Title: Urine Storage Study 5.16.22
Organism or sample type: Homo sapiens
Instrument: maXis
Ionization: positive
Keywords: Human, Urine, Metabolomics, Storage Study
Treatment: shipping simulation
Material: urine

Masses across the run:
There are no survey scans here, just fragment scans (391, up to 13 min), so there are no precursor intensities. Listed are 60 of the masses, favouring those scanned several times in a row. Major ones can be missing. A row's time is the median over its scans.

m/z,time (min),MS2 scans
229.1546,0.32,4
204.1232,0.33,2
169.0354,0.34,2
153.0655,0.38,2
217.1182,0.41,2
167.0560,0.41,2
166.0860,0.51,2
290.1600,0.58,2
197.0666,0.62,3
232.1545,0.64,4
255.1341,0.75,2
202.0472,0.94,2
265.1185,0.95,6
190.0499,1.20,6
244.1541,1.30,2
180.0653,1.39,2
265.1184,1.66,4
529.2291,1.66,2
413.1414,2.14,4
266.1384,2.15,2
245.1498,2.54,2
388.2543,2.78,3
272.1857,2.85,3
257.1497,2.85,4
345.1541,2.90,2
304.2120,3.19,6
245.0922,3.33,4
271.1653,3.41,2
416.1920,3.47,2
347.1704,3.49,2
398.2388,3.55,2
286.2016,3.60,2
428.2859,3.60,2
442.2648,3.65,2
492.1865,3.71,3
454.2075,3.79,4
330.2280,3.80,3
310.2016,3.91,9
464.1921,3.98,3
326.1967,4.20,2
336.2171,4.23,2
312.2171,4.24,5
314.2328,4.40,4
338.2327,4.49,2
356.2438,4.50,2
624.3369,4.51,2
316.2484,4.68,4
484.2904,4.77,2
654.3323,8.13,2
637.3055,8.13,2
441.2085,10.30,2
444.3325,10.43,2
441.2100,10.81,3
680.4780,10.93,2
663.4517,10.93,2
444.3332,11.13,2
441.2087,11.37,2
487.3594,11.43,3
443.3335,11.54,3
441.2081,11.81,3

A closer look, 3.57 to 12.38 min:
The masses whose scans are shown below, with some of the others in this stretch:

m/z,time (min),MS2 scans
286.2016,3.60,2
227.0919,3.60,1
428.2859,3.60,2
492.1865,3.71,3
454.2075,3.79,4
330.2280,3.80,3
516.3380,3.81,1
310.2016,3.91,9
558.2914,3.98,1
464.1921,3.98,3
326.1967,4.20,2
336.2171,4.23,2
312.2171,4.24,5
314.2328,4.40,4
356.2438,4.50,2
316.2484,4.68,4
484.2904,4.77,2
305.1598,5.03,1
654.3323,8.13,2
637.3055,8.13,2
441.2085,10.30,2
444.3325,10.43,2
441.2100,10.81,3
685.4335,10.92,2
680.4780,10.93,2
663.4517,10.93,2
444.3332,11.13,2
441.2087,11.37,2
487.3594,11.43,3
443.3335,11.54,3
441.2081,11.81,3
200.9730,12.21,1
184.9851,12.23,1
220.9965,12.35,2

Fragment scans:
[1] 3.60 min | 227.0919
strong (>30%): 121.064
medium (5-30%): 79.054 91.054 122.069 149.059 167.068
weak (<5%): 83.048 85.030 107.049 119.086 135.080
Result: Peaks explained: 149.059 C9H9O2+, 135.080 C9H11O+, 121.064 C8H9O+, 91.054 C7H7+, 83.048 C5H7O+, 79.054 C6H7+. C11H15O5+; most likely C11H14O5 as [M+H]+. No structure assigned.
Possible structures for C11H14O5 [M+H]+ (probability): 3-(3-methylfuran-2,5-diyl)-dipropionic acid, Cc1cc(CCC(=O)O)oc1CCC(=O)O (0.42); 3,4-dimethyl-5-carboxymethyl-2-furanpropanoic acid, Cc1c(CCC(=O)O)oc(CC(=O)O)c1C (0.13); something else (0.45)

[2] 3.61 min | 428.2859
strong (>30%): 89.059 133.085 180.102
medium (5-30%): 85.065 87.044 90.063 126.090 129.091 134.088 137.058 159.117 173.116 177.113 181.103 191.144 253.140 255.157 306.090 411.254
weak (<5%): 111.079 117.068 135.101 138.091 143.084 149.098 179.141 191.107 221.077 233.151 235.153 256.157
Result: The ion is C19H42NO9+. Class: Organooxygen compounds.

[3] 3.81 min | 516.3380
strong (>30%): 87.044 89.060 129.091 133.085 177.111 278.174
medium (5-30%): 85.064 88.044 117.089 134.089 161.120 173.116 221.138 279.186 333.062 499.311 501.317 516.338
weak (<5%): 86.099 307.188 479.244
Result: Fragment formulas: 177.111 C8H17O4+, 133.085 C6H13O3+, 89.060 C4H9O2+. The ion is C23H50NO11+. Class: Organooxygen compounds.

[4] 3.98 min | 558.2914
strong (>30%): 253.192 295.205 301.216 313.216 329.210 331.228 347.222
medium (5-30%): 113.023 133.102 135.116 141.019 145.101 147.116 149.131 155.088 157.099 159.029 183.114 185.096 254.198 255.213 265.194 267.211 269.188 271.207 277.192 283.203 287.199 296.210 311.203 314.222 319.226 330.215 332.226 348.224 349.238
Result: Assigned product ions: 347.222 C21H31O4+, 329.210 C21H29O3+, 313.216 C21H29O2+, 301.216 C20H29O2+, 295.205 C21H27O+, 141.019 C6H5O4+. The ion is C27H44NO11+. Class: Steroids and steroid derivatives.

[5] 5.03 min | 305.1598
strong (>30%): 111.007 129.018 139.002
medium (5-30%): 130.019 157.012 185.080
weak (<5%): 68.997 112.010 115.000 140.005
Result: Assigned ions: 129.018 C5H5O4+, 111.007 C5H3O3+. C14H25O7+; most likely C14H24O7 as [M+H]+. No structure assigned. Class: Carboxylic acids and derivatives.
Possible structures for C14H24O7 [M+H]+ (probability): CCCCOC(=O)CC(O)(CC(=O)OCC)C(=O)OCC (0.06); 5-butoxy-3-butoxycarbonyl-3-hydroxy-5-oxopentanoic acid, CCCCOC(=O)CC(O)(CC(=O)O)C(=O)OCCCC (0.05); 1,3-Dibutyl citrate, CCCCOC(=O)CC(O)(CC(=O)OCCCC)C(=O)O (0.05); something else (0.84)

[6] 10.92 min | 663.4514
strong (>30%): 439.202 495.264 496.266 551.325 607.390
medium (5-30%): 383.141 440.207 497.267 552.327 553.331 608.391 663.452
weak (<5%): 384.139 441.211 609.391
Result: Fragment formulas: 551.325 C34H48O4P+, 495.264 C30H40O4P+. C42H63O4P, seen as [M+H]+. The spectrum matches Tris(2,4-di-tert-butylphenyl)phosphate, c1c(C(C)(C)C)ccc(OP(=O)(Oc2ccc(C(C)(C)C)cc2C(C)(C)C)Oc2ccc(C(C)(C)C)cc2C(C)(C)C)c1C(C)(C)C (MSI level 2). Isomers are not excluded. Class: Organic acids and derivatives / Organic phosphoric acids and derivatives.

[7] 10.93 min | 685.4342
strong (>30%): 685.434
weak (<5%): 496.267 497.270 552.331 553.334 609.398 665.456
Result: Appears at about the same time as scan 6, and the two masses fit one molecule, C42H63O4P, as [M+H]+ there and [M+Na]+ here. That would make the ion C42H63NaO4P+.

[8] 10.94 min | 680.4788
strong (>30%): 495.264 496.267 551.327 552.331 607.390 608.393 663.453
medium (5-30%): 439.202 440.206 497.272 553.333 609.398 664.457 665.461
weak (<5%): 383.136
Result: Elutes with scan 6, and together they fit one molecule, C42H63O4P, as [M+H]+ there and [M+NH4]+ here. Assigned product ions: 663.453 C42H64O4P+, 607.390 C38H56O4P+, 551.327 C34H48O4P+, 495.264 C30H40O4P+. Likely Tris(2,4-di-tert-butylphenyl)phosphate, CC(C)(C)c1ccc(OP(=O)(Oc2ccc(C(C)(C)C)cc2C(C)(C)C)Oc2ccc(C(C)(C)C)cc2C(C)(C)C)c(C(C)(C)C)c1 (C42H63O4P, [M+NH4]+). Class: Organic phosphoric acids and derivatives.
Possible structures for C42H63O4P [M+NH4]+ (probability): Tris(2,4-di-tert-butylphenyl)phosphate, CC(C)(C)c1ccc(OP(=O)(Oc2ccc(C(C)(C)C)cc2C(C)(C)C)Oc2ccc(C(C)(C)C)cc2C(C)(C)C)c(C(C)(C)C)c1 (0.80); something else (0.20)

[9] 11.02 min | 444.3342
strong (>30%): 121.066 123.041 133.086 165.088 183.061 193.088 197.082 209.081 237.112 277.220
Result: Tentative composition C24H46NO6+. A better scan would help confirm this.

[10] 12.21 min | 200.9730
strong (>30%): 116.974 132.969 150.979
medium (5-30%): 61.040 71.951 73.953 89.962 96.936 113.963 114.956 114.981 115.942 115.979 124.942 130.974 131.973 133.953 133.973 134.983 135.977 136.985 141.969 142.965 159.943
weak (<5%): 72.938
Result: Reads as inorganic or metal-containing ion.

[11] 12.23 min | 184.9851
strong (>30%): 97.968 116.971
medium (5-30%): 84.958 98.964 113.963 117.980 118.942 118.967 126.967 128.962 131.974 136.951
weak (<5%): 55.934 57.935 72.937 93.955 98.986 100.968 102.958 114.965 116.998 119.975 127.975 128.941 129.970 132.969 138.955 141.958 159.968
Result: Reads as inorganic or metal-containing ion.

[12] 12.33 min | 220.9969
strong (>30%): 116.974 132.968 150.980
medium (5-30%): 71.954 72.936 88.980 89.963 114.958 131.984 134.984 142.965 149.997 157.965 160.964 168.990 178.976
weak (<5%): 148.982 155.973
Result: Reads as inorganic or metal-containing ion.

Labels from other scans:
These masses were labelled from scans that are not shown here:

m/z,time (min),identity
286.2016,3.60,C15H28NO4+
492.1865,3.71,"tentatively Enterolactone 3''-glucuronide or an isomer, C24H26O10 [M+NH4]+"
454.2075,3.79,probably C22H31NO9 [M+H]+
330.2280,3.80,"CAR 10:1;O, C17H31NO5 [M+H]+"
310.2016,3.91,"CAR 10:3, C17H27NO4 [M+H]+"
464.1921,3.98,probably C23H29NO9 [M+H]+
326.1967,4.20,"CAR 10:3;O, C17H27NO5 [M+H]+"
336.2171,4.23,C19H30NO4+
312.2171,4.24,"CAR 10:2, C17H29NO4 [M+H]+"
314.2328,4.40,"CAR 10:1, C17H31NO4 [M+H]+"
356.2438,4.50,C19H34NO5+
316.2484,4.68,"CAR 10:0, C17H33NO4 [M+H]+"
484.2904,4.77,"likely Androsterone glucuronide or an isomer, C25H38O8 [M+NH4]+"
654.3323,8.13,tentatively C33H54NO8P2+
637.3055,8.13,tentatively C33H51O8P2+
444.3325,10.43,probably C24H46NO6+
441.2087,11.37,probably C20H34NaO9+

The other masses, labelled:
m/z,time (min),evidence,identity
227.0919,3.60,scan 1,probably C11H14O5 [M+H]+
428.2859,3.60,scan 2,C19H42NO9+
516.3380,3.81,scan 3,C23H50NO11+
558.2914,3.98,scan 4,C27H44NO11+
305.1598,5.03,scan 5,probably C14H24O7 [M+H]+
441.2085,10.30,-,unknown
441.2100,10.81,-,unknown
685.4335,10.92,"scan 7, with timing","probably [M+Na]+ of the molecule that gives 663.4517 (putatively Tris(2,4-di-tert-butylphenyl)phosphate), usually a lab contaminant"
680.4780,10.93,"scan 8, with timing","probably [M+NH4]+ of the molecule that gives 663.4517 (putatively Tris(2,4-di-tert-butylphenyl)phosphate), usually a lab contaminant"
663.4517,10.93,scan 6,"putatively Tris(2,4-di-tert-butylphenyl)phosphate, C42H63O4P [M+H]+, usually a lab contaminant"
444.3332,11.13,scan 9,tentatively C24H46NO6+
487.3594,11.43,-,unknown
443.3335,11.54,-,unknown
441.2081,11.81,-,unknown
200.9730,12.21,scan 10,probably an inorganic or metal-containing ion
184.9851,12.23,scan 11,probably an inorganic or metal-containing ion
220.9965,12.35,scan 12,probably an inorganic or metal-containing ion

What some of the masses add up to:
- At 10.93 min, 3 masses probably come from one molecule, putatively Tris(2,4-di-tert-butylphenyl)phosphate (C42H63O4P), usually a lab contaminant: 663.4517 [M+H]+, 685.4335 [M+Na]+ and 680.4780 [M+NH4]+.